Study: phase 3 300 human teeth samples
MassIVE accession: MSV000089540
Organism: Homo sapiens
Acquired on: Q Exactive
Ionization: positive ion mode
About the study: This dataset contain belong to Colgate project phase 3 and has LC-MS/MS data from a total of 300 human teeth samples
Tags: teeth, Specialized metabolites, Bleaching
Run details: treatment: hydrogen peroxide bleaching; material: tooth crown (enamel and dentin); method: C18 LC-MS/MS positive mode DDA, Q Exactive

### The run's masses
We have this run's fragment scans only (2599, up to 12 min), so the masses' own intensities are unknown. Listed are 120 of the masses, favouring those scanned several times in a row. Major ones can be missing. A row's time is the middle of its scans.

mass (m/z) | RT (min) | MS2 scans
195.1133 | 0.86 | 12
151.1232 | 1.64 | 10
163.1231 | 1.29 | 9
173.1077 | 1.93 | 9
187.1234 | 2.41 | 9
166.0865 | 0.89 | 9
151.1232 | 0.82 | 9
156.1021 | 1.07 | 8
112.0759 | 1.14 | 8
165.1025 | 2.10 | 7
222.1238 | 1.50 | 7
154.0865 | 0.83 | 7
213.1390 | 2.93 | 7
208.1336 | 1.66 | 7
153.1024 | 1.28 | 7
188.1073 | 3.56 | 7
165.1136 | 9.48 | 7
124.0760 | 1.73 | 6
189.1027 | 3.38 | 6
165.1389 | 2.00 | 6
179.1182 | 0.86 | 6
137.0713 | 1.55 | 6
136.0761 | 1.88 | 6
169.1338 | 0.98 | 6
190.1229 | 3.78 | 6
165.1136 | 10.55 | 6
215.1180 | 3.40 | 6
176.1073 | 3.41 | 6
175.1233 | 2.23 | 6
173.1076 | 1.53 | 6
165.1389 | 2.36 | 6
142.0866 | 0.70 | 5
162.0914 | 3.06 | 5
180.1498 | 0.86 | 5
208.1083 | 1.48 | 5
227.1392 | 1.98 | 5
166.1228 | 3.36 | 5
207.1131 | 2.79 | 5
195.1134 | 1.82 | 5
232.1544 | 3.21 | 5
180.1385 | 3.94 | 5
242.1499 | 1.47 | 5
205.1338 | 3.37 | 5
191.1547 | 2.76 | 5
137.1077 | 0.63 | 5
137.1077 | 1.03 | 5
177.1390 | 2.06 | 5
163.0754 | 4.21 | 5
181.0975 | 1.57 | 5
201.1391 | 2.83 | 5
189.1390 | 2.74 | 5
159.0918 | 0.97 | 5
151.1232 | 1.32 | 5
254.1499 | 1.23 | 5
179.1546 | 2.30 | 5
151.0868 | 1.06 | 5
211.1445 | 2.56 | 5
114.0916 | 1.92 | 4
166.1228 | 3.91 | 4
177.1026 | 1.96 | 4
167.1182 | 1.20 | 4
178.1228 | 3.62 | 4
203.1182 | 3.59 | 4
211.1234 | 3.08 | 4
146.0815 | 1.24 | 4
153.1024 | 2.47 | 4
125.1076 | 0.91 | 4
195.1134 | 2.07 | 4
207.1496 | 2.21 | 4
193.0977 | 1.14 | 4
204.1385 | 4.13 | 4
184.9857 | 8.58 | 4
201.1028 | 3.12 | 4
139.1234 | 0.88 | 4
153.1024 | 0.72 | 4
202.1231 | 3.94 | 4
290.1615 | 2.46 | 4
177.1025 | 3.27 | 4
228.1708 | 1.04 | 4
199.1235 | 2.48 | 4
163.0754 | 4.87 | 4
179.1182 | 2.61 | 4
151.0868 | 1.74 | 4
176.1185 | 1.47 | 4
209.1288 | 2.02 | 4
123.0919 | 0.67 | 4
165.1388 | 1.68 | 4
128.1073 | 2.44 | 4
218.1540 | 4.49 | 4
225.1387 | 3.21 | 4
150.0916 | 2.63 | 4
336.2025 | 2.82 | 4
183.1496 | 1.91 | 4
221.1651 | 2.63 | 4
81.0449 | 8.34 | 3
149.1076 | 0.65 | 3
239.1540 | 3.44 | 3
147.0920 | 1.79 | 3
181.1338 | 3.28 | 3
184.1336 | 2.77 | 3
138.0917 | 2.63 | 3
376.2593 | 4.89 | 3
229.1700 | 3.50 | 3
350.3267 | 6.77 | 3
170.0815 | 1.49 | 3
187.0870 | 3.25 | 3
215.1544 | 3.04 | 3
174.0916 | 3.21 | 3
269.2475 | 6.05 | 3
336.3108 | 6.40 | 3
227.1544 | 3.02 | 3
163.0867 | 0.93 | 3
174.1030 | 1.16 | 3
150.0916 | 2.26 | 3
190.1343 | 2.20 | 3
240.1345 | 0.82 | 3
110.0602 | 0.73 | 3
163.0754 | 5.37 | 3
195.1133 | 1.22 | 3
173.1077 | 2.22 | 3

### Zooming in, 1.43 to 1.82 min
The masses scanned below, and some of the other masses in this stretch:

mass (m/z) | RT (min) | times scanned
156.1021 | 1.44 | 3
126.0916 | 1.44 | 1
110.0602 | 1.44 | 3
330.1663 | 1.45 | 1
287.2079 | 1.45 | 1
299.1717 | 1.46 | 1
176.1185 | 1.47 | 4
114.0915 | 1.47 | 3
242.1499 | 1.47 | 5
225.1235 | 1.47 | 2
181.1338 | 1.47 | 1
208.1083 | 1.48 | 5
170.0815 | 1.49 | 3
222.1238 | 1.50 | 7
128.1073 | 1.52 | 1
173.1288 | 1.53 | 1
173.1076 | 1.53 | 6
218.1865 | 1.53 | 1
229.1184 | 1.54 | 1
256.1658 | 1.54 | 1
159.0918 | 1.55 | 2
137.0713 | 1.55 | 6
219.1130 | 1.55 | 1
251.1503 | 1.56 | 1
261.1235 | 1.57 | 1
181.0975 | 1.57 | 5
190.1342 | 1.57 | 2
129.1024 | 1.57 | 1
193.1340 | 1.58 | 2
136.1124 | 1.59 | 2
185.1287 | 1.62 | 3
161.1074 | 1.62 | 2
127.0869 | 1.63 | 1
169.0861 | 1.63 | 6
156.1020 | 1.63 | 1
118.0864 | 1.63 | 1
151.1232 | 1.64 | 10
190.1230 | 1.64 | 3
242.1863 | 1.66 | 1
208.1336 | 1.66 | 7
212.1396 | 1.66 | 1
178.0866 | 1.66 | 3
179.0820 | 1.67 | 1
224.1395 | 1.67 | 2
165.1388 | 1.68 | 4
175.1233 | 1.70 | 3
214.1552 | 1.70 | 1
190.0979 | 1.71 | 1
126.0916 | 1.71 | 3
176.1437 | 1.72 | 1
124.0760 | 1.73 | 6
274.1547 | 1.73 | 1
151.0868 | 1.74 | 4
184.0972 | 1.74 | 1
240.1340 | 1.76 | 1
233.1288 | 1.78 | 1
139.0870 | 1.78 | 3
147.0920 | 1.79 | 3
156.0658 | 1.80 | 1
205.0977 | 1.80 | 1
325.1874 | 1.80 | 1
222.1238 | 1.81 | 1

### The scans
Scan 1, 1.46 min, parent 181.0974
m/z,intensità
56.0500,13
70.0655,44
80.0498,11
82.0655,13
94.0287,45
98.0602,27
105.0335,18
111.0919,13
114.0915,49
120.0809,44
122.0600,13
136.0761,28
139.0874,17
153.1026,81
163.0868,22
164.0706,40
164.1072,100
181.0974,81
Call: The ion is C9H13N2O2+. Estimated probability 0.99.
Peak formulas, by exact mass: 56.0500: C3H6N+; 70.0655: C4H8N+; 80.0498: C5H6N+; 82.0655: C5H8N+ (C4H5NO2 lost); 94.0287: C5H4NO+ (C4H9NO lost); 98.0602: C5H8NO+ (C4H5NO lost); 105.0335: C7H5O+ (C2H8N2O lost); 111.0919: C6H11N2+ (C3H2O2 lost); 114.0915: C6H12NO+ (C3HNO lost); 120.0809: C8H10N+ (CH3NO2 lost); 122.0600: C7H8NO+ (C2H5NO lost); 136.0761: C8H10NO+ (CH3NO lost); 139.0874: C7H11N2O+ (C2H2O lost); 153.1026: C8H13N2O+ (CO lost); 163.0868: C9H11N2O+ (H2O lost); 164.0706: C9H10NO2+ (NH3 lost); 181.0974: C9H13N2O2+ (precursor)

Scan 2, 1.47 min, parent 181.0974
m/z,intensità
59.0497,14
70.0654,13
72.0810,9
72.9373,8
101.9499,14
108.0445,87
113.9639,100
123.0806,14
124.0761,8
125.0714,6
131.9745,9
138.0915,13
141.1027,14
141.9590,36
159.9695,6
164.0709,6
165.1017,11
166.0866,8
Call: The ion is C9H13N2O2+. A better scan would help confirm this.

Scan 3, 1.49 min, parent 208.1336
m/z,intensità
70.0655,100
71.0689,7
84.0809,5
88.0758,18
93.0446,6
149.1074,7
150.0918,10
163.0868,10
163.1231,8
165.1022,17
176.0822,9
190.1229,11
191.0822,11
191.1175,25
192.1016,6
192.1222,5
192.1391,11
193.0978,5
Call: The ion is C12H18NO2+. Estimated probability 0.99.
Peak formulas, by exact mass: 70.0655: C4H8N+; 84.0809: C5H10N+; 88.0758: C4H10NO+; 150.0918: C9H12NO+ (C3H6O lost); 190.1229: C12H16NO+ (H2O lost); 192.1016: C11H14NO2+ (CH4 lost)

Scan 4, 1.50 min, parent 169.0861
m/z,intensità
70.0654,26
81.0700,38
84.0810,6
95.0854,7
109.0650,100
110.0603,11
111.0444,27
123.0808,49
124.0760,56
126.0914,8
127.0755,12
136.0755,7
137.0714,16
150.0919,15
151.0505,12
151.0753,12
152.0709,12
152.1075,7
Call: Mass differences fit H2O to 151.0753, C2H2O to 127.0755, CH2O2 to 123.0808, C2H4O2 to 109.0650. Small ions: 137.0714 C7H9N2O+, 127.0755 C7H11O2+, 124.0760 C7H10NO+, 123.0808 C8H11O+, 111.0444 C6H7O2+, 110.0603 C6H8NO+, 109.0650 C7H9O+, 95.0854 C7H11+, 81.0700 C6H9+.

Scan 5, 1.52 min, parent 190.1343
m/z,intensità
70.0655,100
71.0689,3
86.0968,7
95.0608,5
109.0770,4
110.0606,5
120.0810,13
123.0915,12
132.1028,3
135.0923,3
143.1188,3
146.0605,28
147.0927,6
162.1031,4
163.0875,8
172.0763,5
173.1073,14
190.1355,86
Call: Tentative composition C11H16N3+. Estimated probability 0.80.
Peak formulas, by exact mass: 70.0655: C4H8N+; 86.0968: C5H12N+; 95.0608: C5H7N2+ (C6H9N lost); 120.0810: C8H10N+ (C3H6N2 lost); 123.0915: C7H11N2+ (C4H5N lost); 147.0927: C9H11N2+ (C2H5N lost); 162.1031: C9H12N3+ (C2H4 lost); 173.1073: C11H13N2+ (NH3 lost); 190.1355: C11H16N3+ (precursor)

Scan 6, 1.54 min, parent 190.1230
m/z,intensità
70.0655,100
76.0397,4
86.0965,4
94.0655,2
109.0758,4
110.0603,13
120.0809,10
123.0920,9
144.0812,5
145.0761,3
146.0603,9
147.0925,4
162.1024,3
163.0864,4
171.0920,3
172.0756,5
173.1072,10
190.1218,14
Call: The ion is C12H16NO+. Estimated probability 0.92.
Peak formulas, by exact mass: 70.0655: C4H8N+; 110.0603: C6H8NO+ (C6H8 lost); 120.0809: C8H10N+ (C4H6O lost); 144.0812: C10H10N+ (C2H6O lost); 146.0603: C9H8NO+ (C3H8 lost); 190.1218: C12H16NO+ (precursor)

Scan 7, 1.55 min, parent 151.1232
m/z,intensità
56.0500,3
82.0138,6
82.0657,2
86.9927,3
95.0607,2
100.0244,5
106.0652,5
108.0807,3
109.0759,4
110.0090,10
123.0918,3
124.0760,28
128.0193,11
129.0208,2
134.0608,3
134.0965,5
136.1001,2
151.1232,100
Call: Tentative composition C9H15N2+. A better scan would help confirm this.

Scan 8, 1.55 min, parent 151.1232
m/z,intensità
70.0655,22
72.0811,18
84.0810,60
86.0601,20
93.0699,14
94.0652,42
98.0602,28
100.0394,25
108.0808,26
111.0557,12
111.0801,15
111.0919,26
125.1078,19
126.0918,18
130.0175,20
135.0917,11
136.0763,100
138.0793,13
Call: Tentative composition C9H15N2+.

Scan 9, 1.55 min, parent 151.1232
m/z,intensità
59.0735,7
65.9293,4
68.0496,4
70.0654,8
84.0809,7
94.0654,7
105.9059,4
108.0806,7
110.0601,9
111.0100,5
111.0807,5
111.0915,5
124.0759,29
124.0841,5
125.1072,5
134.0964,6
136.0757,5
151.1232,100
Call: Tentative composition C9H15N2+.

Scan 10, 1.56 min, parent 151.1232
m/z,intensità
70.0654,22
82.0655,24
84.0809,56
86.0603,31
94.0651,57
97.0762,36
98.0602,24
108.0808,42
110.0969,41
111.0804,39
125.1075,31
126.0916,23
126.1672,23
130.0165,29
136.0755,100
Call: Tentative composition C9H15N2+. Estimated probability 0.55.
Peak formulas, by exact mass: 70.0654: C4H8N+ (C5H7N lost); 82.0655: C5H8N+ (C4H7N lost); 84.0809: C5H10N+ (C4H5N lost); 94.0651: C6H8N+ (C3H7N lost); 97.0762: C5H9N2+ (C4H6 lost); 108.0808: C7H10N+ (C2H5N lost); 110.0969: C7H12N+ (C2H3N lost); 125.1075: C7H13N2+ (C2H2 lost)

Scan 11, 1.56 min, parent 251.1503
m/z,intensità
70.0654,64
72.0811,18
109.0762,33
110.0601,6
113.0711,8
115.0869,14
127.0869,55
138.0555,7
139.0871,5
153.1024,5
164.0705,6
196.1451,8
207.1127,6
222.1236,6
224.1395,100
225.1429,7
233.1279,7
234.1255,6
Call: Tentative composition C12H19N4O2+. Estimated probability 0.77. Class: Carboxylic acids and derivatives.
Peak formulas, by exact mass: 70.0654: C4H8N+; 72.0811: C4H10N+; 109.0762: C6H9N2+; 110.0601: C6H8NO+; 113.0711: C5H9N2O+; 115.0869: C5H11N2O+; 127.0869: C6H11N2O+; 138.0555: C7H8NO2+; 139.0871: C7H11N2O+; 153.1024: C8H13N2O+ (C4H6N2O lost); 164.0705: C9H10NO2+ (C3H9N3 lost); 196.1451: C10H18N3O+ (C2HNO lost); 207.1127: C11H15N2O2+ (CH4N2 lost); 222.1236: C11H16N3O2+ (CH3N lost); 224.1395: C11H18N3O2+ (HCN lost)

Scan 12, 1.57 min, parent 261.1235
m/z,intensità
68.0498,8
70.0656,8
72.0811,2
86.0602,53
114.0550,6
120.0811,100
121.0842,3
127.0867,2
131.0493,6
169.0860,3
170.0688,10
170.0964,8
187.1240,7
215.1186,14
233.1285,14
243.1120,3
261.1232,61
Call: Tentative: cyclo(-L-Phe-D-6-Hyp) (C14H16N2O3, [M+H]+), O=C1C(Cc2ccccc2)NC(=O)C2(O)CCCN12, or a close isomer. The spectrum does not separate it from cyclo(Phe-4-Hyp) (O=C1NC(Cc2ccccc2)C(=O)N2CC(O)CC12). Belongs to Carboxylic acids and derivatives.
Peak formulas, by exact mass: 68.0498: C4H6N+; 70.0656: C4H8N+; 86.0602: C4H8NO+; 114.0550: C5H8NO2+; 120.0811: C8H10N+; 131.0493: C9H7O+; 170.0964: C12H12N+ (C2H5NO3 lost); 187.1240: C12H15N2+ (C2H2O3 lost); 215.1186: C13H15N2O+ (CH2O2 lost); 261.1232: C14H17N2O3+ (precursor)

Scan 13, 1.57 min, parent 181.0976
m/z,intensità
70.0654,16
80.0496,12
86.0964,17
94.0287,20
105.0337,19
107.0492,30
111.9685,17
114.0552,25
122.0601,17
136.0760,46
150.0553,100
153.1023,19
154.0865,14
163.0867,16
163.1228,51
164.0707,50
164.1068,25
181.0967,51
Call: The ion is C9H13N2O2+. Estimated probability 0.96.
Peak formulas, by exact mass: 70.0654: C4H8N+; 80.0496: C5H6N+; 94.0287: C5H4NO+ (C4H9NO lost); 105.0337: C7H5O+ (C2H8N2O lost); 107.0492: C7H7O+ (C2H6N2O lost); 114.0552: C5H8NO2+ (C4H5N lost); 122.0601: C7H8NO+ (C2H5NO lost); 136.0760: C8H10NO+ (CH3NO lost); 150.0553: C8H8NO2+ (CH5N lost); 153.1023: C8H13N2O+ (CO lost); 154.0865: C8H12NO2+ (HCN lost); 163.0867: C9H11N2O+ (H2O lost); 164.0707: C9H10NO2+ (NH3 lost); 181.0967: C9H13N2O2+ (precursor)

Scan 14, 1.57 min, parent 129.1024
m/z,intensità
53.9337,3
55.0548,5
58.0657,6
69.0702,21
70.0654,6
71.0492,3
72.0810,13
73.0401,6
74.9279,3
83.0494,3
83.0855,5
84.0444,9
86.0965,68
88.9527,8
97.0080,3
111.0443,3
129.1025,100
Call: The ion is C6H13N2O+. Estimated probability 1.00.
Peak formulas, by exact mass: 55.0548: C4H7+ (C2H6N2O lost); 58.0657: C3H8N+ (C3H5NO lost); 69.0702: C5H9+ (CH4N2O lost); 70.0654: C4H8N+ (C2H5NO lost); 71.0492: C4H7O+ (C2H6N2 lost); 72.0810: C4H10N+ (C2H3NO lost); 73.0401: C2H5N2O+ (C4H8 lost); 83.0494: C5H7O+ (CH6N2 lost); 84.0444: C4H6NO+ (C2H7N lost); 86.0965: C5H12N+ (HNCO lost); 129.1025: C6H13N2O+ (precursor)

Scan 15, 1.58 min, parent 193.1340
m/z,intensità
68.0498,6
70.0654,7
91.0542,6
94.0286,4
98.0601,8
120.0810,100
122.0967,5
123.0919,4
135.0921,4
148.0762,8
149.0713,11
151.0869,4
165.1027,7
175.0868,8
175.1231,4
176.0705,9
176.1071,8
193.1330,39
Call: The ion is C11H17N2O+. Estimated probability 0.91.
Peak formulas, by exact mass: 68.0498: C4H6N+; 70.0654: C4H8N+; 91.0542: C7H7+; 98.0601: C5H8NO+ (C6H9N lost); 120.0810: C8H10N+ (C3H7NO lost); 122.0967: C8H12N+ (C3H5NO lost); 123.0919: C7H11N2+ (C4H6O lost); 135.0921: C8H11N2+ (C3H6O lost); 148.0762: C9H10NO+ (C2H7N lost); 149.0713: C8H9N2O+ (C3H8 lost); 165.1027: C9H13N2O+ (C2H4 lost); 176.1071: C11H14NO+ (NH3 lost); 193.1330: C11H17N2O+ (precursor)

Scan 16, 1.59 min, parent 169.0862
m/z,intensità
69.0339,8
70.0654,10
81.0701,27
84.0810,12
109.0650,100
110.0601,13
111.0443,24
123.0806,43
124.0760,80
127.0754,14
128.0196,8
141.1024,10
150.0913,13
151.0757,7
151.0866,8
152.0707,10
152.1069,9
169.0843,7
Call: Mass differences fit C2H2O to 127.0754, CH2O2 to 123.0806, C2H4O2 to 109.0650. Small ions: 151.0757 C9H11O2+, 127.0754 C7H11O2+, 124.0760 C7H10NO+, 123.0806 C8H11O+, 111.0443 C6H7O2+, 110.0601 C6H8NO+, 109.0650 C7H9O+, 81.0701 C6H9+, 69.0339 C4H5O+.

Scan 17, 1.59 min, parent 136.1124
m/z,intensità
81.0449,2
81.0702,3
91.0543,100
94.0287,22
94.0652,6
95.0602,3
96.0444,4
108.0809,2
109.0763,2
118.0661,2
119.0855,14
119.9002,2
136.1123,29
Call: The ion is C9H14N+. Estimated probability 1.00. Class: Benzene and substituted derivatives.
Peak formulas, by exact mass: 91.0543: C7H7+ (C2H7N lost); 94.0652: C6H8N+ (C3H6 lost); 119.0855: C9H11+ (NH3 lost); 136.1123: C9H14N+ (precursor)

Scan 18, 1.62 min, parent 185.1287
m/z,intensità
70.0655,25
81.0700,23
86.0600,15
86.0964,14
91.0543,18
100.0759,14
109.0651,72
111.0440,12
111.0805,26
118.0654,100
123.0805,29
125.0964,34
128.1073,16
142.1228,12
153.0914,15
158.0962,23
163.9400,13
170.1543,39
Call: Tentative composition C9H17N2O2+. Estimated probability 0.89.
Peak formulas, by exact mass: 70.0655: C4H8N+; 81.0700: C6H9+; 86.0600: C4H8NO+ (C5H9NO lost); 86.0964: C5H12N+ (C4H5NO2 lost); 91.0543: C7H7+; 100.0759: C5H10NO+ (C4H7NO lost); 109.0651: C7H9O+ (C2H8N2O lost); 111.0440: C6H7O2+ (C3H10N2 lost); 111.0805: C7H11O+ (C2H6N2O lost); 118.0654: C8H8N+; 123.0805: C8H11O+ (CH6N2O lost); 125.0964: C8H13O+ (CH4N2O lost); 128.1073: C7H14NO+ (C2H3NO lost); 142.1228: C8H16NO+ (HNCO lost)

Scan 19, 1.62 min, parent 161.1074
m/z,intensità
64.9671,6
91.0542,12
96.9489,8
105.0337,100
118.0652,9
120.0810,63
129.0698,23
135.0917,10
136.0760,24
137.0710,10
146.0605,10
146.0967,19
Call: Tentative composition C10H13N2+. Much of the strong signal is not assigned to this ion.

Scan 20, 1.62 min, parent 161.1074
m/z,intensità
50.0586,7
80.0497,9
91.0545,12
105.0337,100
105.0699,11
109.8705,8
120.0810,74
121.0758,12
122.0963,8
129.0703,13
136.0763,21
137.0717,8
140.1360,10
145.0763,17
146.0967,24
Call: Tentative composition C10H13N2+.

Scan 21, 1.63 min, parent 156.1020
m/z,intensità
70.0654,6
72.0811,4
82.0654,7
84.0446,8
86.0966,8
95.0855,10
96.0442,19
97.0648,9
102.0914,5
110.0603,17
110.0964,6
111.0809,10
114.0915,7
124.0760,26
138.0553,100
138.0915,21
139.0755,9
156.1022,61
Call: Ion C8H14NO2+, likely [M+H]+ of C8H13NO2; structure open.

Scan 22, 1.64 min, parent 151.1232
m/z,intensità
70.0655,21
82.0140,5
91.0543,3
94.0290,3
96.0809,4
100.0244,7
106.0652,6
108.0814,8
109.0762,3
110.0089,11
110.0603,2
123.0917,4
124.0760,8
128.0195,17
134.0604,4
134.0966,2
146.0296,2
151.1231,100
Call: Tentative composition C9H15N2+. A better scan would help confirm this.

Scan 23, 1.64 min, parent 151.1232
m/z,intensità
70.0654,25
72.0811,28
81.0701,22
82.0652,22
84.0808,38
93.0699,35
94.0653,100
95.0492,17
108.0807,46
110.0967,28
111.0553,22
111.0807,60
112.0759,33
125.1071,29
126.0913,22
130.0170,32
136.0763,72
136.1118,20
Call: Tentative composition C9H15N2+. Estimated probability 0.55.
Peak formulas, by exact mass: 70.0654: C4H8N+ (C5H7N lost); 72.0811: C4H10N+ (C5H5N lost); 81.0701: C6H9+ (C3H6N2 lost); 82.0652: C5H8N+ (C4H7N lost); 84.0808: C5H10N+ (C4H5N lost); 93.0699: C7H9+ (C2H6N2 lost); 94.0653: C6H8N+ (C3H7N lost); 108.0807: C7H10N+ (C2H5N lost); 110.0967: C7H12N+ (C2H3N lost); 125.1071: C7H13N2+ (C2H2 lost)

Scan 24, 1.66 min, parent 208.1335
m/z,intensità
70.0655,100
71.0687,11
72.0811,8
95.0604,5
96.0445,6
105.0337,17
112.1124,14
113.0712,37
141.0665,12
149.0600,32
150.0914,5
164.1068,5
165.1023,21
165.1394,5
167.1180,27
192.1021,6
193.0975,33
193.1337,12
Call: Ion C12H18NO2+, likely [M]+ of C12H18NO2; structure open. Estimated probability 0.84.
Peak formulas, by exact mass: 70.0655: C4H8N+; 72.0811: C4H10N+; 96.0445: C5H6NO+; 105.0337: C7H5O+; 112.1124: C7H14N+ (C5H4O2 lost); 149.0600: C9H9O2+ (C3H9N lost); 150.0914: C9H12NO+ (C3H6O lost); 164.1068: C10H14NO+ (C2H4O lost); 192.1021: C11H14NO2+ (CH4 lost)

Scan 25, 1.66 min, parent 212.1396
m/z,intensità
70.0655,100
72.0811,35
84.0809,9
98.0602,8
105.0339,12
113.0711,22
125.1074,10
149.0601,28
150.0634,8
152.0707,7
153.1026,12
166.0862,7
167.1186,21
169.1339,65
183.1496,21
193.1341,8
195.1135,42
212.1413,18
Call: The ion is C10H18N3O2+. Estimated probability 1.00.
Peak formulas, by exact mass: 70.0655: C4H8N+; 72.0811: C4H10N+; 84.0809: C5H10N+; 98.0602: C5H8NO+; 105.0339: C7H5O+; 113.0711: C5H9N2O+ (C5H9NO lost); 125.1074: C7H13N2+ (C3H5NO2 lost); 152.0707: C8H10NO2+ (C2H8N2 lost); 153.1026: C8H13N2O+ (C2H5NO lost); 166.0862: C9H12NO2+ (CH6N2 lost); 167.1186: C9H15N2O+ (CH3NO lost); 169.1339: C9H17N2O+ (HNCO lost); 195.1135: C10H15N2O2+ (NH3 lost); 212.1413: C10H18N3O2+ (precursor)

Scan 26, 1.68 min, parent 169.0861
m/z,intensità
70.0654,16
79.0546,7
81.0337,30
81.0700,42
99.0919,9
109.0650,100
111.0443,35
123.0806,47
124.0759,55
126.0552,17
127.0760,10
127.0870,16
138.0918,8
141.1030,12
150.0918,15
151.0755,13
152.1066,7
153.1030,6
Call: Mass differences fit H2O to 151.0755, C2H2O to 127.0760, CH2O2 to 123.0806, C2H4O2 to 109.0650. Small ions: 127.0870 C6H11N2O+, 127.0760 C7H11O2+, 126.0552 C6H8NO2+, 124.0759 C7H10NO+, 123.0806 C8H11O+, 111.0443 C6H7O2+, 109.0650 C7H9O+, 99.0919 C5H11N2+, 81.0700 C6H9+, 81.0337 C5H5O+, 79.0546 C6H7+.

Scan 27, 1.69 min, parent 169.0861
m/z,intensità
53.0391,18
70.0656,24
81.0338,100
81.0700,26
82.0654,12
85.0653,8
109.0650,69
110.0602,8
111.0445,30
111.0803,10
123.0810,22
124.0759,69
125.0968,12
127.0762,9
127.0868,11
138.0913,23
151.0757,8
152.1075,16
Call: Mass differences fit CO2 to 125.0968, CH2O2 to 123.0810, C2H4O2 to 109.0650. Small ions: 151.0757 C9H11O2+, 127.0868 C6H11N2O+, 125.0968 C8H13O+, 124.0759 C7H10NO+, 123.0810 C8H11O+, 111.0803 C7H11O+, 111.0445 C6H7O2+, 110.0602 C6H8NO+, 109.0650 C7H9O+, 85.0653 C5H9O+, 81.0700 C6H9+, 81.0338 C5H5O+, 53.0391 C4H5+.

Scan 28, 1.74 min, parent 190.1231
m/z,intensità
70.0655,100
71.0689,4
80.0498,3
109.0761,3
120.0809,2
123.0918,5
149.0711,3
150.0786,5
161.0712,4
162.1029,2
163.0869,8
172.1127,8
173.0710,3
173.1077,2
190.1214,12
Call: The ion is C12H16NO+. Estimated probability 0.92.
Peak formulas, by exact mass: 70.0655: C4H8N+; 172.1127: C12H14N+ (H2O lost); 190.1214: C12H16NO+ (precursor)

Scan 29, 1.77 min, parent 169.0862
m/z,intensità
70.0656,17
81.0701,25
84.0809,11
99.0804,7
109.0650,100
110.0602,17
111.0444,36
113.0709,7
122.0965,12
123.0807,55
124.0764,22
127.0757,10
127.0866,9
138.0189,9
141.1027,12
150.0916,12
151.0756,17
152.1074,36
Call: Mass differences fit H2O to 151.0756, CH2O2 to 123.0807, C2H4O2 to 109.0650. Small ions: 151.0756 C9H11O2+, 127.0866 C6H11N2O+, 127.0757 C7H11O2+, 124.0764 C7H10NO+, 123.0807 C8H11O+, 113.0709 C5H9N2O+, 111.0444 C6H7O2+, 110.0602 C6H8NO+, 109.0650 C7H9O+, 99.0804 C6H11O+, 81.0701 C6H9+.

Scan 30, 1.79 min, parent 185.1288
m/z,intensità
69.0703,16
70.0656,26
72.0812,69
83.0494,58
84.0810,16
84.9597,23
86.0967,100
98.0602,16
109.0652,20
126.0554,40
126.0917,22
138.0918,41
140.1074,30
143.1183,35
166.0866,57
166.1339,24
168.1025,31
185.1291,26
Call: The ion is C9H17N2O2+. Estimated probability 0.98.
Peak formulas, by exact mass: 69.0703: C5H9+; 70.0656: C4H8N+; 72.0812: C4H10N+; 83.0494: C5H7O+; 84.0810: C5H10N+; 86.0967: C5H12N+ (C4H5NO2 lost); 98.0602: C5H8NO+ (C4H9NO lost); 109.0652: C7H9O+ (C2H8N2O lost); 126.0554: C6H8NO2+ (C3H9N lost); 126.0917: C7H12NO+ (C2H5NO lost); 138.0918: C8H12NO+ (CH5NO lost); 140.1074: C8H14NO+ (CH3NO lost); 143.1183: C7H15N2O+ (C2H2O lost); 168.1025: C9H14NO2+ (NH3 lost); 185.1291: C9H17N2O2+ (precursor)

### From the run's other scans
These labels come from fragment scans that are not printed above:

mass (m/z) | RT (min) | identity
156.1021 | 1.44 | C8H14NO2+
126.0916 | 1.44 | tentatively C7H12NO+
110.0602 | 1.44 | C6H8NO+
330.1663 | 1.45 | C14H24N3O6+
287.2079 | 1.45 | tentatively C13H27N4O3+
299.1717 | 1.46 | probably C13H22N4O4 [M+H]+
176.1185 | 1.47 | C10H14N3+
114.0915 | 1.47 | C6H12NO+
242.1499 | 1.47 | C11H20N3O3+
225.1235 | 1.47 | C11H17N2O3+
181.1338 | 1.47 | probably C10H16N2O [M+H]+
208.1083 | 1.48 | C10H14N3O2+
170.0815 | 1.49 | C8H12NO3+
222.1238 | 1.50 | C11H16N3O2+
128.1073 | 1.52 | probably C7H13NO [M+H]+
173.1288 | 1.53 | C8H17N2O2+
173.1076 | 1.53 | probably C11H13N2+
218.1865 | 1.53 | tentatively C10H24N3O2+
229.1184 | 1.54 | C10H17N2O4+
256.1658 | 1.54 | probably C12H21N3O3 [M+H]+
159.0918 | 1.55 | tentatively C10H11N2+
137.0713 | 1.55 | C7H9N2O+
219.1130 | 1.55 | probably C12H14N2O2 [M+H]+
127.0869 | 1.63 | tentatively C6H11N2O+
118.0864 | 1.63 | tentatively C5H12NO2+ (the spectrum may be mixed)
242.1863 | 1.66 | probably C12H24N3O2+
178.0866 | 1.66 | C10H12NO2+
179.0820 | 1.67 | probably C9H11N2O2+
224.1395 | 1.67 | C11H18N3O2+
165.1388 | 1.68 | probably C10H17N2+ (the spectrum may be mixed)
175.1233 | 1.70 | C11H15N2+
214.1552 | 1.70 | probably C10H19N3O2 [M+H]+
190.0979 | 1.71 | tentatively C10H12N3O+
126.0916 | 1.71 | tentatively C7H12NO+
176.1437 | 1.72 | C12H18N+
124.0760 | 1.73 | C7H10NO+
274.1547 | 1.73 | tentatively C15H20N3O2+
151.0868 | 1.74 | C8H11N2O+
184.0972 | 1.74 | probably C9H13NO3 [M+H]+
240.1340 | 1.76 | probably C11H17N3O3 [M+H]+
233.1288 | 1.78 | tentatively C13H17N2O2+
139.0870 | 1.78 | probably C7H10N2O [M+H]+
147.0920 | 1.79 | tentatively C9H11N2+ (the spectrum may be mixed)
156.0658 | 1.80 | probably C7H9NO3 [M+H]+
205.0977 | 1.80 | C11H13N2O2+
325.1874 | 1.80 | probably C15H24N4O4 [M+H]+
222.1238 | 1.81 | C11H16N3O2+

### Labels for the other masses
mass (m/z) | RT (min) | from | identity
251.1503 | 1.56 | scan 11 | tentatively C12H19N4O2+
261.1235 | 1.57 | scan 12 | tentatively cyclo(-L-Phe-D-6-Hyp) or an isomer, C14H16N2O3 [M+H]+
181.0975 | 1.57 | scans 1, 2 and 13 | C9H13N2O2+
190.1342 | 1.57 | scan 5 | tentatively C11H16N3+
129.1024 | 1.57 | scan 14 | C6H13N2O+
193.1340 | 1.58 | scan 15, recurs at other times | C11H17N2O+ (perhaps background, or a peak's tail)
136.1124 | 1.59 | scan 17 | C9H14N+
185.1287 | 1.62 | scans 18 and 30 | tentatively C9H17N2O2+
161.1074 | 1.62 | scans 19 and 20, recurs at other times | tentatively C10H13N2+ (the spectrum may be mixed) (perhaps background, or a peak's tail)
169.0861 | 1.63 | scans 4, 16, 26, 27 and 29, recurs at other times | no label (perhaps background, or a peak's tail)
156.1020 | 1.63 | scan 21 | probably C8H13NO2 [M+H]+
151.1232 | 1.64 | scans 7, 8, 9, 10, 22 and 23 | tentatively C9H15N2+
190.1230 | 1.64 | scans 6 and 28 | C12H16NO+
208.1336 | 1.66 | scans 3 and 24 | probably C12H18NO2 [M]+
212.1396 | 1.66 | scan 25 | C10H18N3O2+